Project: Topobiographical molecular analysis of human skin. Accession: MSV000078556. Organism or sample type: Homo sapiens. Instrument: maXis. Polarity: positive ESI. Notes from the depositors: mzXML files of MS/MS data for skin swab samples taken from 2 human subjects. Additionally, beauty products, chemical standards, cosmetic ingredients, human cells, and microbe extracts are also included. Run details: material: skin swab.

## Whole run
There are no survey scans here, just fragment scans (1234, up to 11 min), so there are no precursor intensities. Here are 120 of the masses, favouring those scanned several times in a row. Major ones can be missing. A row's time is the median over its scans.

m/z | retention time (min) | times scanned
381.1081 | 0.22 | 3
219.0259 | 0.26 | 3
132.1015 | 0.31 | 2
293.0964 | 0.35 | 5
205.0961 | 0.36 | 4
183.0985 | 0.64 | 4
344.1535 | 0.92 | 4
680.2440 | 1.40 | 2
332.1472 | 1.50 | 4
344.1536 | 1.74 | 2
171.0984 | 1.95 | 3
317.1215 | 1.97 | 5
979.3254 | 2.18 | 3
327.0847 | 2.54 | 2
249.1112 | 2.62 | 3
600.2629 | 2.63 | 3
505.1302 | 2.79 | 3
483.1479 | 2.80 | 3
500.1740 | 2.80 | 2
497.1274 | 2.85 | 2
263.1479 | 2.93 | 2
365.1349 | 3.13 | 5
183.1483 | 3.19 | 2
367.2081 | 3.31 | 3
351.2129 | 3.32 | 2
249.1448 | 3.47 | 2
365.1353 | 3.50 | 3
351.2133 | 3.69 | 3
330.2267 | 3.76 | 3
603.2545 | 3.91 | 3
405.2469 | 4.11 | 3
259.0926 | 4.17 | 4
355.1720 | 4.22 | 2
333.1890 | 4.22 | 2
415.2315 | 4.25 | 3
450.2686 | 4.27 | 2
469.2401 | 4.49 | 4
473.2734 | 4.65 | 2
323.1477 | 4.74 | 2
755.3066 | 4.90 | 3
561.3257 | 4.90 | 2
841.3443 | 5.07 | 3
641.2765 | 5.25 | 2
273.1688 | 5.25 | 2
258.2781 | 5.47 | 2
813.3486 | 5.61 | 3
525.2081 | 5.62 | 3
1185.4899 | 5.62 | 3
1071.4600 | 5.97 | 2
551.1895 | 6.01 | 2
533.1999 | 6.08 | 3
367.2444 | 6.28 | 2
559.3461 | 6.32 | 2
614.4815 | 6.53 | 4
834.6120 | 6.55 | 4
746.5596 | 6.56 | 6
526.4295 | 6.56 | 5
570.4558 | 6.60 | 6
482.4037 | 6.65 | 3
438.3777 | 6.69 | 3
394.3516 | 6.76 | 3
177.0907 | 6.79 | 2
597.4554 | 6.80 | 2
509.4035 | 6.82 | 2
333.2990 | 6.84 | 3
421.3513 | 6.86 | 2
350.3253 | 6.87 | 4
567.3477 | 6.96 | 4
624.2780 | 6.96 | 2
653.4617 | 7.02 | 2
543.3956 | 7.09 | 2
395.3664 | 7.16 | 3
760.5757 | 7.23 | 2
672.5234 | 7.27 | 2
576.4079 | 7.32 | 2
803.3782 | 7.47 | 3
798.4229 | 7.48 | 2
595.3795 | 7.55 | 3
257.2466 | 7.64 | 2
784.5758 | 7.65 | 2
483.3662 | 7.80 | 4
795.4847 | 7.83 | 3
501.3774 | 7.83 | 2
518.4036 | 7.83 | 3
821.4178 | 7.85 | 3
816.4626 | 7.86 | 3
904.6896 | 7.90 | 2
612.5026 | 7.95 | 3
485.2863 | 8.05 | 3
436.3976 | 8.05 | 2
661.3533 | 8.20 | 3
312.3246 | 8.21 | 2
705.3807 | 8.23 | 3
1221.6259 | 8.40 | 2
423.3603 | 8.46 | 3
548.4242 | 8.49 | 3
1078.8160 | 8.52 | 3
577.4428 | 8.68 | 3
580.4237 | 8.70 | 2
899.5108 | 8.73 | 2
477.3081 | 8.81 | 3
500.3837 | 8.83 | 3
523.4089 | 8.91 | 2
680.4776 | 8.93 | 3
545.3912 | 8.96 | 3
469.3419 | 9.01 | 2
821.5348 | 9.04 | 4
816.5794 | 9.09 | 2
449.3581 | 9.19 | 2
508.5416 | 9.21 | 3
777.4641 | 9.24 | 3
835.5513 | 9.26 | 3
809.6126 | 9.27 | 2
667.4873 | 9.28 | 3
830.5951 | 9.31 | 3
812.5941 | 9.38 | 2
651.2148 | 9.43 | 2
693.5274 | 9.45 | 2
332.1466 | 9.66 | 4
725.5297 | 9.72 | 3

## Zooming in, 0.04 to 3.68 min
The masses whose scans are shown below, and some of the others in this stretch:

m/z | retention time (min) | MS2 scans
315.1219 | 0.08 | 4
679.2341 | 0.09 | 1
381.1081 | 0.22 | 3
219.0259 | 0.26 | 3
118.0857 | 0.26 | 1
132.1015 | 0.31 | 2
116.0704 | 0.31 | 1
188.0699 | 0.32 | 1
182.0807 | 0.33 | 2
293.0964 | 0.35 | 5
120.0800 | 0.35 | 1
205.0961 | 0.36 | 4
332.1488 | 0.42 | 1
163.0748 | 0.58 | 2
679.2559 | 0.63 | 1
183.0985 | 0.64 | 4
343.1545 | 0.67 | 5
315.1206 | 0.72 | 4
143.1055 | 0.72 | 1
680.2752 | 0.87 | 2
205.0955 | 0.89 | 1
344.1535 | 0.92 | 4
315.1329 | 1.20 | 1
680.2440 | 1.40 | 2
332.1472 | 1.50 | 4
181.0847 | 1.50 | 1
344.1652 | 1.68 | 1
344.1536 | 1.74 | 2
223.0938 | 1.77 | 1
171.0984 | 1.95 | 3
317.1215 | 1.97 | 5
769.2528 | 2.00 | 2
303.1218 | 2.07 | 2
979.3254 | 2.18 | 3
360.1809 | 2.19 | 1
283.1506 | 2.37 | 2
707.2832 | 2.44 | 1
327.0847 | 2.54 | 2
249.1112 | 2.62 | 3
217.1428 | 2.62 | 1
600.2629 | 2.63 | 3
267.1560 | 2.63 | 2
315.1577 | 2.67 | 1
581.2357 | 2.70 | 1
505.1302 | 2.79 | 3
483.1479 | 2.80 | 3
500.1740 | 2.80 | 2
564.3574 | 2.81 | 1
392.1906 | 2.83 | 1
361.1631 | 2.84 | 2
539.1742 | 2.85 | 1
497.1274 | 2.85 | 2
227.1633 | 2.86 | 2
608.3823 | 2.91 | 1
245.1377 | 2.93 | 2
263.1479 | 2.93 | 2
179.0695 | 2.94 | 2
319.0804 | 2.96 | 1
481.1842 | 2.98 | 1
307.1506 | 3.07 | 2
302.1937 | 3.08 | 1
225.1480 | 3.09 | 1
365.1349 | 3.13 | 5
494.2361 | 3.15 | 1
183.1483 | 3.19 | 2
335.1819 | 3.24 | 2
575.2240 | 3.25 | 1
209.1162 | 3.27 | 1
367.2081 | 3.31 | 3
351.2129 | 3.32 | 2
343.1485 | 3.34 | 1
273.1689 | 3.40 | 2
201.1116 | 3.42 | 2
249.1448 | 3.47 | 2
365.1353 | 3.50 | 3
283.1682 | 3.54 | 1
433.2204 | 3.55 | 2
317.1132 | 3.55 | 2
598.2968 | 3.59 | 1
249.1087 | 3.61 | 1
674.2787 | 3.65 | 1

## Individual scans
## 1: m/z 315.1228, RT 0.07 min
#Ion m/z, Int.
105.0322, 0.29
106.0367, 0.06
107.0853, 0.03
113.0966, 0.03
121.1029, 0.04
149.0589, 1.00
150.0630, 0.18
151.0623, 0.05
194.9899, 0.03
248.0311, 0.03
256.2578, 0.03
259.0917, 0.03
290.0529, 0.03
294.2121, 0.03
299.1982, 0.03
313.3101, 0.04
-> [M+H]+ of C18H18O5, probably Diethylene glycol dibenzoate, O=C(OCCOCCOC(=O)c1ccccc1)c1ccccc1.
Candidates for C18H18O5 [M+H]+, with the chance of each:
- Diethylene glycol dibenzoate, O=C(OCCOCCOC(=O)c1ccccc1)c1ccccc1 0.87
- other 0.13
Assigned peaks:
- 149.0589 = C9H9O2+
- 105.0322 = C7H5O+ benzoyl

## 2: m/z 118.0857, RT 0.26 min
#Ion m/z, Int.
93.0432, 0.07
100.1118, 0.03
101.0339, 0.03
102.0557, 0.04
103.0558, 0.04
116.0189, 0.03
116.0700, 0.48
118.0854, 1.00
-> The ion is C5H12NO2+. This scan alone may not settle the call.

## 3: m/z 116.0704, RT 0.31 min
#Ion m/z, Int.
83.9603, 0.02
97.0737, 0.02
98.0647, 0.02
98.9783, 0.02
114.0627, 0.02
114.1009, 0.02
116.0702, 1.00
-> Best ion formula, uncertain: C5H10NO2+.

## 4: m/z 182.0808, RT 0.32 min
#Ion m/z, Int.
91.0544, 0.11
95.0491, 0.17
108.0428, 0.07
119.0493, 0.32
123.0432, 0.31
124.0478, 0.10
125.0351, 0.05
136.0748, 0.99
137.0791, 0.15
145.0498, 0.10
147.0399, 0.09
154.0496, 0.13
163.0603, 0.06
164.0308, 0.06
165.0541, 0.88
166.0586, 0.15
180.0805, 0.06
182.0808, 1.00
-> [M+H]+ of C9H11NO3, probably Tyrosine, NC(Cc1ccc(O)cc1)C(=O)O. Class: Carboxylic acids and derivatives.
Candidates for C9H11NO3 [M+H]+, with the chance of each:
- Tyrosine, NC(Cc1ccc(O)cc1)C(=O)O 0.89
- other 0.11
Assigned peaks:
- 182.0808 = C9H12NO3+ (precursor)
- 165.0541 = C9H9O3+
- 154.0496 = C7H8NO3+
- 136.0748 = C8H10NO+ tyrosine immonium
- 123.0432 = C7H7O2+
- 119.0493 = C8H7O+
- 108.0428 = C6H6NO+
- 95.0491 = C6H7O+
- 91.0544 = C7H7+ benzyl/tropylium

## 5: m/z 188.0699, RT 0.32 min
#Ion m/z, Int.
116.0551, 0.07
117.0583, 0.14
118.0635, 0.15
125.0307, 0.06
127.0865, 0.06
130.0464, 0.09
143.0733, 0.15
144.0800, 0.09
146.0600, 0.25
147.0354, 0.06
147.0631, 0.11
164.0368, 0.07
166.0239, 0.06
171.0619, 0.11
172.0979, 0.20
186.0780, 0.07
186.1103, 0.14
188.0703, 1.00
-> Best ion formula, uncertain: C11H10NO2+.

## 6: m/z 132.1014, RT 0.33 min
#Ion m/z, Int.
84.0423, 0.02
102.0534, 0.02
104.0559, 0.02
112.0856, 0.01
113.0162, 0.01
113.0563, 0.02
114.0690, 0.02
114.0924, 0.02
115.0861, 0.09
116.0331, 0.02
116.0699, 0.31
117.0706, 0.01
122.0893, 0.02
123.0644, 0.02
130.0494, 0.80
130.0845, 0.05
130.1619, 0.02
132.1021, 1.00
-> The ion is C6H14NO2+. This scan alone may not settle the call.

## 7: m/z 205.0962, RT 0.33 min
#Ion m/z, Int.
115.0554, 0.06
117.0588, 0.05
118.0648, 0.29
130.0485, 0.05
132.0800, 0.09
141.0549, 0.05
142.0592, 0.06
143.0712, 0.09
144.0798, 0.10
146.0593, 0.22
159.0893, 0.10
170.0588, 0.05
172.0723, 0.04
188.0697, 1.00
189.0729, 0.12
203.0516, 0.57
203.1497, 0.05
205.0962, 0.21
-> Likely formula C11H12N2O2 ([M+H]+, ion C11H13N2O2+).
Candidates for C11H12N2O2 [M+H]+, with the chance of each:
- Tryptophan, NC(Cc1c[nH]c2ccccc12)C(=O)O 0.25
- 2-(1H-indol-3-ylmethylamino)acetic acid, O=C(O)CNCc1c[nH]c2ccccc12 0.05
- other 0.70
Assigned peaks:
- 205.0962 = C11H13N2O2+ (precursor)
- 188.0697 = C11H10NO2+
- 170.0588 = C11H8NO+
- 159.0893 = C10H11N2+
- 146.0593 = C9H8NO+
- 144.0798 = C10H10N+
- 132.0800 = C9H10N+
- 118.0648 = C8H8N+
- 115.0554 = C9H7+

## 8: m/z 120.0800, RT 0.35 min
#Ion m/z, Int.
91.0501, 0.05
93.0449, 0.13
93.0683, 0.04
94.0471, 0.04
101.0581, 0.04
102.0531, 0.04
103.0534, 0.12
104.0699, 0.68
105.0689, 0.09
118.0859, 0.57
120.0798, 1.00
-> Best ion formula, uncertain: C8H10N+. This scan alone may not settle the call. Much of the strong signal is not assigned to this ion.

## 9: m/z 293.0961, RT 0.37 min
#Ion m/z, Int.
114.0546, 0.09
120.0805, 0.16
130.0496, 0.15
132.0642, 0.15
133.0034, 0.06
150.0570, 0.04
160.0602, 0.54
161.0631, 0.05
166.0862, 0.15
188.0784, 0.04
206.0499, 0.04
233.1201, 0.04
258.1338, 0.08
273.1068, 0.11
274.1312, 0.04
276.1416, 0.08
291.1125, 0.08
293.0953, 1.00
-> Tentatively EDTA, O=C(O)CN(CCN(CC(=O)O)CC(=O)O)CC(=O)O (C10H16N2O8, [M+H]+). Class: Carboxylic acids and derivatives.
Candidates for C10H16N2O8 [M+H]+, with the chance of each:
- EDTA, O=C(O)CN(CCN(CC(=O)O)CC(=O)O)CC(=O)O 0.61
- EDDS, O=C(O)CC(NCCNC(CC(=O)O)C(=O)O)C(=O)O 0.04
- other 0.35
Assigned peaks:
- 293.0953 = C10H17N2O8+ (precursor)
- 166.0862 = C9H12NO2+
- 160.0602 = C6H10NO4+
- 132.0642 = C5H10NO3+
- 130.0496 = C5H8NO3+
- 120.0805 = C8H10N+
- 114.0546 = C5H8NO2+

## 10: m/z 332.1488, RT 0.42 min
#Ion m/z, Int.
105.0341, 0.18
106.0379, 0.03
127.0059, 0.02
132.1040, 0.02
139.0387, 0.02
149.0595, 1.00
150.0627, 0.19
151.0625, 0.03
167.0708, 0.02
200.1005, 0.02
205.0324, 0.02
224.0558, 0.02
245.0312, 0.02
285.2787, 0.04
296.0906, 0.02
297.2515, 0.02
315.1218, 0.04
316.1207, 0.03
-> Tentatively Diethylene glycol dibenzoate, O=C(OCCOCCOC(=O)c1ccccc1)c1ccccc1 (C18H18O5, [M+NH4]+). Class: Benzene and substituted derivatives.
Candidates for C18H18O5 [M+NH4]+, with the chance of each:
- Diethylene glycol dibenzoate, O=C(OCCOCCOC(=O)c1ccccc1)c1ccccc1 0.51
- other 0.49
Assigned peaks:
- 315.1218 = C18H19O5+
- 149.0595 = C9H9O2+
- 105.0341 = C7H5O+

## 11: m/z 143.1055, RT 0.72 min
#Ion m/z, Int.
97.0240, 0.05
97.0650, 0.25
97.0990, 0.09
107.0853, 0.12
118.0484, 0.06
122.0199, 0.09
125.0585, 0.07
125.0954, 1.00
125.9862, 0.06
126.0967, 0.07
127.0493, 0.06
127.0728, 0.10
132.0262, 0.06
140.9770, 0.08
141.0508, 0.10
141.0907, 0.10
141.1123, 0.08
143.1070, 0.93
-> The ion is C8H15O2+.
Candidates for C8H14O2 [M+H]+, with the chance of each:
- CCCC1CCCC(=O)O1 0.24
- 4,7-dimethyloxepan-2-one, CC1CCC(C)OC(=O)C1 0.09
- 6,7-dimethyloxepan-2-one, CC1CCCC(=O)OC1C 0.08
- other 0.59
Assigned peaks:
- 143.1070 = C8H15O2+ (precursor)
- 127.0728 = C7H11O2+
- 125.0954 = C8H13O+
- 107.0853 = C8H11+
- 97.0990 = C7H13+
- 97.0650 = C6H9O+

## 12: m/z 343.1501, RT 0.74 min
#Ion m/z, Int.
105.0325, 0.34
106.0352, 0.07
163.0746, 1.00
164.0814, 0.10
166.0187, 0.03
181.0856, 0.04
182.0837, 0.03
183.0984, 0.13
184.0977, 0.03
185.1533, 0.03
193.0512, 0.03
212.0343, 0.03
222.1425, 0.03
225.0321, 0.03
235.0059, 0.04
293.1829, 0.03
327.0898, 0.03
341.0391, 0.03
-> Tentatively Di(propylene glycol) dibenzoate, CC(COCC(C)OC(=O)c1ccccc1)OC(=O)c1ccccc1 or a related isomer (C20H22O5, [M+H]+). This scan alone may not settle the call.
Candidates for C20H22O5 [M+H]+, with the chance of each:
- Di(propylene glycol) dibenzoate, CC(COCC(C)OC(=O)c1ccccc1)OC(=O)c1ccccc1 0.47
- 2-(2-benzoyloxypropoxy)propyl benzoate, CC(COC(=O)c1ccccc1)OCC(C)OC(=O)c1ccccc1 0.16
- 3-(3-benzoyloxypropoxy)propyl benzoate, O=C(OCCCOCCCOC(=O)c1ccccc1)c1ccccc1 0.05
- 2-(1-benzoyloxypropan-2-yloxy)propyl benzoate, CC(COC(=O)c1ccccc1)OC(C)COC(=O)c1ccccc1 0.05
- other 0.27
Assigned peaks:
- 183.0984 = C10H15O3+
- 163.0746 = C10H11O2+
- 105.0325 = C7H5O+

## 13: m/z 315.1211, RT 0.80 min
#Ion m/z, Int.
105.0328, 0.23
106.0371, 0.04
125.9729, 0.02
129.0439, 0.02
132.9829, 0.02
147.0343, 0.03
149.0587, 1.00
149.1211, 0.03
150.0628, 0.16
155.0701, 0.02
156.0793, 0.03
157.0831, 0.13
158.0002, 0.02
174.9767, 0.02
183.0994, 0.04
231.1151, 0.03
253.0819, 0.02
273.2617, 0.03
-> [M+H]+ of C18H18O5, probably Diethylene glycol dibenzoate, O=C(OCCOCCOC(=O)c1ccccc1)c1ccccc1. This scan alone may not settle the call.
Candidates for C18H18O5 [M+H]+, with the chance of each:
- Diethylene glycol dibenzoate, O=C(OCCOCCOC(=O)c1ccccc1)c1ccccc1 0.78
- other 0.22
Assigned peaks:
- 183.0994 = C10H15O3+
- 149.0587 = C9H9O2+
- 105.0328 = C7H5O+ benzoyl

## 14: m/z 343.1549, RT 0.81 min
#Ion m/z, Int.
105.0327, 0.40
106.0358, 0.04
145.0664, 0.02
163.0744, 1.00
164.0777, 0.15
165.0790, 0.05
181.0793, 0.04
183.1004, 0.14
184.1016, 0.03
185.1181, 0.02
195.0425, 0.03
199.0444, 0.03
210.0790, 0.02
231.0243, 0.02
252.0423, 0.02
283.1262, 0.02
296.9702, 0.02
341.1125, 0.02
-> Tentatively Di(propylene glycol) dibenzoate, CC(COCC(C)OC(=O)c1ccccc1)OC(=O)c1ccccc1 (C20H22O5, [M+H]+). Class: Benzene and substituted derivatives.
Candidates for C20H22O5 [M+H]+, with the chance of each:
- Di(propylene glycol) dibenzoate, CC(COCC(C)OC(=O)c1ccccc1)OC(=O)c1ccccc1 0.56
- 2-(2-benzoyloxypropoxy)propyl benzoate, CC(COC(=O)c1ccccc1)OCC(C)OC(=O)c1ccccc1 0.20
- 3-(3-benzoyloxypropoxy)propyl benzoate, O=C(OCCCOCCCOC(=O)c1ccccc1)c1ccccc1 0.06
- 2-(1-benzoyloxypropan-2-yloxy)propyl benzoate, CC(COC(=O)c1ccccc1)OC(C)COC(=O)c1ccccc1 0.06
- other 0.12
Assigned peaks:
- 183.1004 = C10H15O3+
- 163.0744 = C10H11O2+
- 105.0327 = C7H5O+

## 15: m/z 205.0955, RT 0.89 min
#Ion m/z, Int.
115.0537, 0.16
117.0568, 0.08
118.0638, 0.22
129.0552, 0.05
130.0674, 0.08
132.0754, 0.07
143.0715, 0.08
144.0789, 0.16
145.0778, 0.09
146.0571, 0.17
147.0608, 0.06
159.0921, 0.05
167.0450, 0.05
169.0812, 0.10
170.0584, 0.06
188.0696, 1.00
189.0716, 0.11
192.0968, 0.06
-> [M+H]+ of C11H12N2O2, probably Tryptophan, NC(Cc1c[nH]c2ccccc12)C(=O)O. Class: Indoles and derivatives.
Candidates for C11H12N2O2 [M+H]+, with the chance of each:
- Tryptophan, NC(Cc1c[nH]c2ccccc12)C(=O)O 0.88
- other 0.12
Assigned peaks:
- 188.0696 = C11H10NO2+
- 170.0584 = C11H8NO+
- 159.0921 = C10H11N2+ tryptophan immonium
- 144.0789 = C10H10N+
- 118.0638 = C8H8N+
- 115.0537 = C9H7+

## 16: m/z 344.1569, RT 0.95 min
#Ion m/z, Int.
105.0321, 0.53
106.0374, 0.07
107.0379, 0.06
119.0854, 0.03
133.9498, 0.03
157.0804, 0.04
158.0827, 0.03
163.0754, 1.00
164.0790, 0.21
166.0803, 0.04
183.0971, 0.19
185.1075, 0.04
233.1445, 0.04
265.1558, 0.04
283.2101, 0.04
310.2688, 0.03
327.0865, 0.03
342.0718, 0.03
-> Tentatively Di(propylene glycol) dibenzoate, CC(COCC(C)OC(=O)c1ccccc1)OC(=O)c1ccccc1 (C20H22O5, [M+H]+). The selected precursor is its M+1 isotope peak.

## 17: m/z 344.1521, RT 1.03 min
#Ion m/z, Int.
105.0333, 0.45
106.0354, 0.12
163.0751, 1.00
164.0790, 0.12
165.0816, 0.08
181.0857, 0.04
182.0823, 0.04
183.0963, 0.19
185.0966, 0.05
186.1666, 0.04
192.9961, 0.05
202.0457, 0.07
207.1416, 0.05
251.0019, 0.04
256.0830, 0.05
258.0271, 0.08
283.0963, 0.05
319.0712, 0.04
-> Best ion formula, uncertain: C19H22NO5+. This scan alone may not settle the call.
Assigned peaks:
- 283.0963 = C17H15O4+
- 185.0966 = C13H13O+
- 182.0823 = C9H12NO3+
- 181.0857 = C10H13O3+
- 163.0751 = C10H11O2+
- 105.0333 = C7H5O+

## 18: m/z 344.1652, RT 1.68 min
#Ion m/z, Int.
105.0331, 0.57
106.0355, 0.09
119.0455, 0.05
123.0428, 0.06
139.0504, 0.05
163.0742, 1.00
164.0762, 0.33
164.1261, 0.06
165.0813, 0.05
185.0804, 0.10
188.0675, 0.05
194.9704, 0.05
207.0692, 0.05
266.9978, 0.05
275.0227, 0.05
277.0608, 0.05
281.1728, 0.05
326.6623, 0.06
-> Best ion formula, uncertain: C16H26NO7+.
Assigned peaks:
- 185.0804 = C9H13O4+
- 164.1261 = C7H18NO3+
- 163.0742 = C10H11O2+
- 123.0428 = C7H7O2+
- 105.0331 = C7H5O+

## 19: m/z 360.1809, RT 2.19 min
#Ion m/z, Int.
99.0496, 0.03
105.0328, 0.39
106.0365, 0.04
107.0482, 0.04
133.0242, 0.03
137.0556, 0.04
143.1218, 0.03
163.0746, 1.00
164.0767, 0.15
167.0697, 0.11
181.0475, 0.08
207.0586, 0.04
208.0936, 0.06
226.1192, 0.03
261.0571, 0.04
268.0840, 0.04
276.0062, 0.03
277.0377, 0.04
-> The ion is C20H26NO5+.
Assigned peaks:
- 208.0936 = C11H14NO3+
- 181.0475 = C9H9O4+
- 167.0697 = C9H11O3+
- 163.0746 = C10H11O2+
- 105.0328 = C7H5O+

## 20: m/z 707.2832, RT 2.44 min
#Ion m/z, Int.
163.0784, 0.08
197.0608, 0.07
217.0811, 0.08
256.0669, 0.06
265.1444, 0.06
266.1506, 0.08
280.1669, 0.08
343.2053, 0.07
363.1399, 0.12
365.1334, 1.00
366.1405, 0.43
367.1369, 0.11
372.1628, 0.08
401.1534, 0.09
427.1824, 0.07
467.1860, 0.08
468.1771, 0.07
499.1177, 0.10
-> Tentatively Di(propylene glycol) dibenzoate, CC(COCC(C)OC(=O)c1ccccc1)OC(=O)c1ccccc1 or a related isomer (C20H22O5, [2M+Na]+). Another ion of the same compound would help confirm this.
Assigned peaks:
- 427.1824 = C26H28NaO4+
- 265.1444 = C15H21O4+
- 217.0811 = C11H14NaO3+
- 197.0608 = C13H9O2+

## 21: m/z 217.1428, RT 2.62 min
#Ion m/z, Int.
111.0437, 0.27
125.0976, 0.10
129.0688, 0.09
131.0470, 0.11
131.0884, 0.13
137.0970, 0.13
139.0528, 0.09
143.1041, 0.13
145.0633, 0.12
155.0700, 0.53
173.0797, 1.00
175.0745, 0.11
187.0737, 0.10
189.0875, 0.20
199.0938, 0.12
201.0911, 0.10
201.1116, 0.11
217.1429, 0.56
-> Best ion formula, uncertain: C11H21O4+. This spectrum alone may not be enough to confirm it.
Assigned peaks:
- 217.1429 = C11H21O4+ (precursor)
- 201.1116 = C10H17O4+
- 173.0797 = C8H13O4+
- 155.0700 = C8H11O3+
- 143.1041 = C8H15O2+
- 137.0970 = C9H13O+
- 129.0688 = C10H9+
- 111.0437 = C6H7O2+

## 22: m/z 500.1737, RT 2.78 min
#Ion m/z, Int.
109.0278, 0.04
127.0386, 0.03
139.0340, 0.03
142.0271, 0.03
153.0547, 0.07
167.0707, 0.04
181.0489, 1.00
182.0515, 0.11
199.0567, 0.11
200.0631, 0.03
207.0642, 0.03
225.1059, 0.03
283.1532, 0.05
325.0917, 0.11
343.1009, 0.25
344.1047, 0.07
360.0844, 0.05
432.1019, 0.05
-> Likely formula C22H26O12 ([M+NH4]+, ion C22H30NO12+). Class: Tannins.
Candidates for C22H26O12 [M+NH4]+, with the chance of each:
- 4-Hydroxy-2-methoxyphenol 1-O-(6-O-syringoyl)glucoside, COc1cc(O)ccc1OC1OC(COC(=O)c2cc(OC)c(O)c(OC)c2)C(O)C(O)C1O 0.23
- COc1cc(OC2OC(COC(=O)c3cc(OC)c(O)c(OC)c3)C(O)C(O)C2O)ccc1O 0.12
- other 0.65
Assigned peaks:
- 343.1009 = C15H19O9+
- 325.0917 = C15H17O8+
- 283.1532 = C15H23O5+
- 199.0567 = C9H11O5+
- 181.0489 = C9H9O4+
- 153.0547 = C8H9O3+
- 109.0278 = C6H5O2+

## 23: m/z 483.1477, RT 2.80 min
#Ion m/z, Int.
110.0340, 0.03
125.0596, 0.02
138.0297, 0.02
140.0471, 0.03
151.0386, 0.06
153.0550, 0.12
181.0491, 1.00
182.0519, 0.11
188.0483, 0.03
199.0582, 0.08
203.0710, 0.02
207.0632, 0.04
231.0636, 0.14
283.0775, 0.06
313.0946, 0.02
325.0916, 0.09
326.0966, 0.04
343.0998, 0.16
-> Comes out with scan 22, and the two masses fit one molecule, C22H26O12, as [M+NH4]+ there and [M+H]+ here. Tentatively 4-Hydroxy-2-methoxyphenol 1-O-(6-O-syringoyl)glucoside, COc1cc(O)ccc1OC1OC(COC(=O)c2cc(OC)c(O)c(OC)c2)C(O)C(O)C1O or a related isomer (C22H26O12, [M+H]+). Class: Tannins.
Candidates for C22H26O12 [M+H]+, with the chance of each:
- 4-Hydroxy-2-methoxyphenol 1-O-(6-O-syringoyl)glucoside, COc1cc(O)ccc1OC1OC(COC(=O)c2cc(OC)c(O)c(OC)c2)C(O)C(O)C1O 0.21
- COc1cc(OC2OC(COC(=O)c3cc(OC)c(O)c(OC)c3)C(O)C(O)C2O)ccc1O 0.18
- other 0.61
Assigned peaks:
- 343.0998 = C15H19O9+
- 325.0916 = C15H17O8+
- 283.0775 = C13H15O7+
- 231.0636 = C13H11O4+
- 207.0632 = C11H11O4+
- 199.0582 = C9H11O5+
- 181.0491 = C9H9O4+
- 153.0550 = C8H9O3+
- 151.0386 = C8H7O3+

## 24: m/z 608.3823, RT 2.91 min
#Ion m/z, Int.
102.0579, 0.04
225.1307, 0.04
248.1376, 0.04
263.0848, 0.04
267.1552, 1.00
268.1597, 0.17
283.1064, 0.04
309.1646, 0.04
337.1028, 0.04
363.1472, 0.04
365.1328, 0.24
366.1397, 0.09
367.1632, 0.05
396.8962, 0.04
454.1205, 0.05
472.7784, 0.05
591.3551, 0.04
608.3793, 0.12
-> C26H54O14, seen as [M+NH4]+; assigned to HO-PEG13-OH, OCCOCCOCCOCCOCCOCCOCCOCCOCCOCCOCCOCCOCCO. This scan alone may not settle the call.
Candidates for C26H54O14 [M+NH4]+, with the chance of each:
- HO-PEG13-OH, OCCOCCOCCOCCOCCOCCOCCOCCOCCOCCOCCOCCOCCO 0.92
- other 0.08
Assigned peaks:
- 608.3793 = C26H58NO14+ (precursor)
- 591.3551 = C26H55O14+
- 363.1472 = C12H27O12+
- 267.1552 = C15H23O4+

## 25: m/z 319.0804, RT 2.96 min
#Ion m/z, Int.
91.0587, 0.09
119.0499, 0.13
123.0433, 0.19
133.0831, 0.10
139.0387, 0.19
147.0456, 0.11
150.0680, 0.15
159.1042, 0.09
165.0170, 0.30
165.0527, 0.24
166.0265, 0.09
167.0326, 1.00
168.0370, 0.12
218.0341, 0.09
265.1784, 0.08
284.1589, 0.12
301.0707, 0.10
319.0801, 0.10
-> The ion is C16H15O7+.
Assigned peaks:
- 319.0801 = C16H15O7+ (precursor)
- 301.0707 = C16H13O6+
- 167.0326 = C8H7O4+
- 165.0527 = C9H9O3+
- 165.0170 = C8H5O4+
- 139.0387 = C7H7O3+
- 123.0433 = C7H7O2+
- 119.0499 = C8H7O+

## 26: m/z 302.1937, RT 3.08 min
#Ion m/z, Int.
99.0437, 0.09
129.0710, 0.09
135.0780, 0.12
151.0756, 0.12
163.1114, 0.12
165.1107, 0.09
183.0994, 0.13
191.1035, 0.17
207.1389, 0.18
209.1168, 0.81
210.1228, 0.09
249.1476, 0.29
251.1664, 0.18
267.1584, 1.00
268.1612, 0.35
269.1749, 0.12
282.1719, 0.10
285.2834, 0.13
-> Likely formula C15H24O5 ([M+NH4]+, ion C15H28NO5+).
Assigned peaks:
- 267.1584 = C15H23O4+
- 249.1476 = C15H21O3+
- 209.1168 = C12H17O3+
- 207.1389 = C13H19O2+
- 191.1035 = C12H15O2+
- 183.0994 = C10H15O3+
- 165.1107 = C7H17O4+
- 163.1114 = C11H15O+
- 151.0756 = C9H11O2+
- 135.0780 = C9H11O+
- 129.0710 = C10H9+
- 99.0437 = C5H7O2+

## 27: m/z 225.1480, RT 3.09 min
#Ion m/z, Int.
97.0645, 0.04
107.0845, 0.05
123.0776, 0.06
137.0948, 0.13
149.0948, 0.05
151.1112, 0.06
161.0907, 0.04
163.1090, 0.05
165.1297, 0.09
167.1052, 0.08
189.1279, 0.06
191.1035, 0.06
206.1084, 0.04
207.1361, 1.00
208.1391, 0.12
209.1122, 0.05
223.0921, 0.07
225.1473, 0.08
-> Likely formula C13H20O3 ([M+H]+, ion C13H21O3+).
Assigned peaks:
- 225.1473 = C13H21O3+ (precursor)
- 207.1361 = C13H19O2+
- 191.1035 = C12H15O2+
- 189.1279 = C13H17O+
- 167.1052 = C10H15O2+
- 163.1090 = C11H15O+
- 151.1112 = C10H15O+
- 149.0948 = C10H13O+
- 137.0948 = C9H13O+
- 107.0845 = C8H11+

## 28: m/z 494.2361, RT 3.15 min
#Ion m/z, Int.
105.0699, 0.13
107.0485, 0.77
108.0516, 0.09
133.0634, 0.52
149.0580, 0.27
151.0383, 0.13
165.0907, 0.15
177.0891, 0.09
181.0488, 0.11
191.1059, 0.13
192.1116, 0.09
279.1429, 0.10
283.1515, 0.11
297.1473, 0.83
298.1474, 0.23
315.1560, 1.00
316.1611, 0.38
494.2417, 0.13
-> The ion is C25H36NO9+. Class: Diarylheptanoids.
Assigned peaks:
- 315.1560 = C19H23O4+
- 298.1474 = C11H24NO8+
- 297.1473 = C19H21O3+
- 283.1515 = C15H23O5+
- 279.1429 = C12H23O7+
- 191.1059 = C12H15O2+
- 181.0488 = C9H9O4+
- 177.0891 = C11H13O2+
- 165.0907 = C10H13O2+
- 151.0383 = C8H7O3+
- 149.0580 = C9H9O2+
- 133.0634 = C9H9O+
- 107.0485 = C7H7O+
- 105.0699 = C8H9+

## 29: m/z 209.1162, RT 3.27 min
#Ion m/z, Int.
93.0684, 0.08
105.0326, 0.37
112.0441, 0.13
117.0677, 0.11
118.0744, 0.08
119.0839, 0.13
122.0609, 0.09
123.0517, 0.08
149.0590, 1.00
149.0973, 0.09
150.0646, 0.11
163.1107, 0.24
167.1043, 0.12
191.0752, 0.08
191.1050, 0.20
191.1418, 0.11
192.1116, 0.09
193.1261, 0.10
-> Best ion formula, uncertain: C12H17O3+.
Assigned peaks:
- 191.1050 = C12H15O2+
- 167.1043 = C10H15O2+
- 163.1107 = C11H15O+
- 149.0590 = C9H9O2+
- 119.0839 = C9H11+
- 117.0677 = C9H9+
- 105.0326 = C7H5O+
- 93.0684 = C7H9+

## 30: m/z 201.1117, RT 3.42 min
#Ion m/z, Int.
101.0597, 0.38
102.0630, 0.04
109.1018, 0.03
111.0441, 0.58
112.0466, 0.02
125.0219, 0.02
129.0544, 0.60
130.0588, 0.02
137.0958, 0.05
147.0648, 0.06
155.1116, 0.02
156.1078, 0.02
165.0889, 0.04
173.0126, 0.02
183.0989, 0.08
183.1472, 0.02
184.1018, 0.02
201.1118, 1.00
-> The ion is C10H17O4+.
Assigned peaks:
- 201.1118 = C10H17O4+ (precursor)
- 183.0989 = C10H15O3+
- 165.0889 = C10H13O2+
- 147.0648 = C6H11O4+
- 137.0958 = C9H13O+
- 129.0544 = C6H9O3+
- 111.0441 = C6H7O2+
- 109.1018 = C8H13+
- 101.0597 = C5H9O2+

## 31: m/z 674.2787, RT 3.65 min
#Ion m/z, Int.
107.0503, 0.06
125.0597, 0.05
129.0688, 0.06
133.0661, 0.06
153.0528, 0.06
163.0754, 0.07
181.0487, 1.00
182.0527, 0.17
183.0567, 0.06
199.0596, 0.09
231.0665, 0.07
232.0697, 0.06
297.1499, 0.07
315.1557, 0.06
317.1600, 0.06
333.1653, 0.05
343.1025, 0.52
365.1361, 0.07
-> Likely formula C34H40O13 ([M+NH4]+, ion C34H44NO13+). Class: Tannins.
Candidates for C34H40O13 [M+NH4]+, with the chance of each:
- COc1cc(C(=O)OCC2OC(OC(CCc3ccc(O)cc3)CC(=O)CCc3ccc(O)cc3)C(O)C(O)C2O)cc(OC)c1O (in silico) 0.22
- other 0.78
Assigned peaks:
- 365.1361 = C22H21O5+
- 343.1025 = C15H19O9+
- 317.1600 = C15H25O7+
- 315.1557 = C19H23O4+
- 199.0596 = C9H11O5+
- 181.0487 = C9H9O4+
- 163.0754 = C10H11O2+
- 153.0528 = C8H9O3+
- 129.0688 = C10H9+
- 125.0597 = C7H9O2+
- 107.0503 = C7H7O+

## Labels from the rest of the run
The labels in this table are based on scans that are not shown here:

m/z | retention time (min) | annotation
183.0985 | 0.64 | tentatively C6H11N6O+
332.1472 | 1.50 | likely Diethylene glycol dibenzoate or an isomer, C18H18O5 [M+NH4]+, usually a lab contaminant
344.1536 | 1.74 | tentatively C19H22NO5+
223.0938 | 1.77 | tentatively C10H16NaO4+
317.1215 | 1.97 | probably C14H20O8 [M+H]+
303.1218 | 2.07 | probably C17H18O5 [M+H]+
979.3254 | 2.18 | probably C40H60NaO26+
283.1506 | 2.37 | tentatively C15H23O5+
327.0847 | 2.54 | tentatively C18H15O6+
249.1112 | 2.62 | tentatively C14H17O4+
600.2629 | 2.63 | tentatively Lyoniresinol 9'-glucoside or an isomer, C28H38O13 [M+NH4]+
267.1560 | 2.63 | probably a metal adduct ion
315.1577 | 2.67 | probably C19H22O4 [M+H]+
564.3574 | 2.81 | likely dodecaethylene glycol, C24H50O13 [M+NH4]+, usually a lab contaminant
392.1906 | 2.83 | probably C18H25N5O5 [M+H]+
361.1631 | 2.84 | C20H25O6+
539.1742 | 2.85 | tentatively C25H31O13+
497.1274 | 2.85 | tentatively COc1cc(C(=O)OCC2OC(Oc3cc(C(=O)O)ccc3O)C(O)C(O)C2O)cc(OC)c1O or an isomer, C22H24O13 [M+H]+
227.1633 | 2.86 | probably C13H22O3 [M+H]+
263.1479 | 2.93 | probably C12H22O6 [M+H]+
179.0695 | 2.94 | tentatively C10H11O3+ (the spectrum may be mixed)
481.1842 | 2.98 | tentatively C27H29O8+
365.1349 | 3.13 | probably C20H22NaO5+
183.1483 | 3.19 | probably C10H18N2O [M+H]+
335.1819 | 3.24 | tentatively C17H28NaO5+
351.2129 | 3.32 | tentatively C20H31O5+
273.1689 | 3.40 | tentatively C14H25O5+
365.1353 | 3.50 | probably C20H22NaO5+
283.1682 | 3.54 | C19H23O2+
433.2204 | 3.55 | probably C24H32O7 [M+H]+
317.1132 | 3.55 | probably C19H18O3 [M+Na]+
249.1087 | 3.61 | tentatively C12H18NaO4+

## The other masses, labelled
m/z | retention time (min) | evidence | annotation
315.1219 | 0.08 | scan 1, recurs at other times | likely Diethylene glycol dibenzoate, C18H18O5 [M+H]+, usually a lab contaminant (perhaps background, or a peak's tail)
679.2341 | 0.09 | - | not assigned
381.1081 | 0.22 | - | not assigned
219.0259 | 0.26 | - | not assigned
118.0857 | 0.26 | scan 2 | probably C5H12NO2+
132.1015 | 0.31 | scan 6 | probably C6H14NO2+
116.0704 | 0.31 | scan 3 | tentatively C5H10NO2+
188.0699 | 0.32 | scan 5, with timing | probably [M+H-NH3]+ of the molecule that gives 205.0961 (C11H12N2O2)
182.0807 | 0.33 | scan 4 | likely Tyrosine, C9H11NO3 [M+H]+
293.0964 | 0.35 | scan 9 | tentatively EDTA, C10H16N2O8 [M+H]+, usually a lab contaminant
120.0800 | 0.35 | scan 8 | tentatively C8H10N+ (the spectrum may be mixed)
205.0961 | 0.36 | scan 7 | probably C11H12N2O2 [M+H]+
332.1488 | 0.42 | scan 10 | tentatively Diethylene glycol dibenzoate, C18H18O5 [M+NH4]+, usually a lab contaminant
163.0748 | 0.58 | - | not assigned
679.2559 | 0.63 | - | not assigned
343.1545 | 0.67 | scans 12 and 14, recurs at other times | tentatively Di(propylene glycol) dibenzoate or an isomer, C20H22O5 [M+H]+, usually a lab contaminant (perhaps background, or a peak's tail)
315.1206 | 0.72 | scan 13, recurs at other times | likely Diethylene glycol dibenzoate, C18H18O5 [M+H]+, usually a lab contaminant (perhaps background, or a peak's tail)
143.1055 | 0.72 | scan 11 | C8H15O2+
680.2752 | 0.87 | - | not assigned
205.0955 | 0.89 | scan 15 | likely Tryptophan, C11H12N2O2 [M+H]+
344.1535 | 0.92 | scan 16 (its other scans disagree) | perhaps an isotope peak of C20H23O5+
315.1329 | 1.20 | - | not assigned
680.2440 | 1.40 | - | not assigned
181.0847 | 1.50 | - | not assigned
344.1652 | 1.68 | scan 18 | tentatively C16H26NO7+
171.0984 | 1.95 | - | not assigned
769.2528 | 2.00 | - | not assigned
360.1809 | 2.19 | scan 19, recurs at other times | C20H26NO5+ (perhaps background, or a peak's tail)
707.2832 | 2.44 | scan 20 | tentatively Di(propylene glycol) dibenzoate or an isomer, C20H22O5 [2M+Na]+, usually a lab contaminant
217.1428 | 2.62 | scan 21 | tentatively C11H21O4+
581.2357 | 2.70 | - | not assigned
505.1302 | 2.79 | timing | probably [M+Na]+ of the molecule that gives 483.1479 (C22H26O12)
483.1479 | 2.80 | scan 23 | tentatively 4-Hydroxy-2-methoxyphenol 1-O-(6-O-syringoyl)glucoside or an isomer, C22H26O12 [M+H]+
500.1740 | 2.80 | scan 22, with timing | probably [M+NH4]+ of the molecule that gives 483.1479 (C22H26O12)
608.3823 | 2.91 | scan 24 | likely HO-PEG13-OH, C26H54O14 [M+NH4]+, usually a lab contaminant
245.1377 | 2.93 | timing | probably [M+H-H2O]+ of the molecule that gives 263.1479 (C12H22O6)
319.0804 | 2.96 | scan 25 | C16H15O7+
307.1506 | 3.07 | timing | probably [M+Na]+ of the molecule that gives 302.1937 (C15H24O5)
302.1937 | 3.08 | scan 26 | probably C15H24O5 [M+NH4]+
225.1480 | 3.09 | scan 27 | probably C13H20O3 [M+H]+
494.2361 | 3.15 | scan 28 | C25H36NO9+
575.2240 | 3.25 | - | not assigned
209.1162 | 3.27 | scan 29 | tentatively C12H17O3+
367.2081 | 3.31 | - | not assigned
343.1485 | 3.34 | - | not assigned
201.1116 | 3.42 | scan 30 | C10H17O4+
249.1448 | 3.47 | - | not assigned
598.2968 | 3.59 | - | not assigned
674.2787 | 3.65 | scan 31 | probably C34H40O13 [M+NH4]+

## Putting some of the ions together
- At 0.36 min, 2 masses probably come from one molecule, C11H12N2O2: 205.0961 [M+H]+ and 188.0699 [M+H-NH3]+.
- At 2.80 min, 3 masses probably come from one molecule, tentatively 4-Hydroxy-2-methoxyphenol 1-O-(6-O-syringoyl)glucoside or an isomer (C22H26O12): 483.1479 [M+H]+, 505.1302 [M+Na]+ and 500.1740 [M+NH4]+.
- At 2.93 min, 2 masses probably come from one molecule, C12H22O6: 263.1479 [M+H]+ and 245.1377 [M+H-H2O]+.
- At 3.08 min, 2 masses probably come from one molecule, C15H24O5: 302.1937 [M+NH4]+ and 307.1506 [M+Na]+.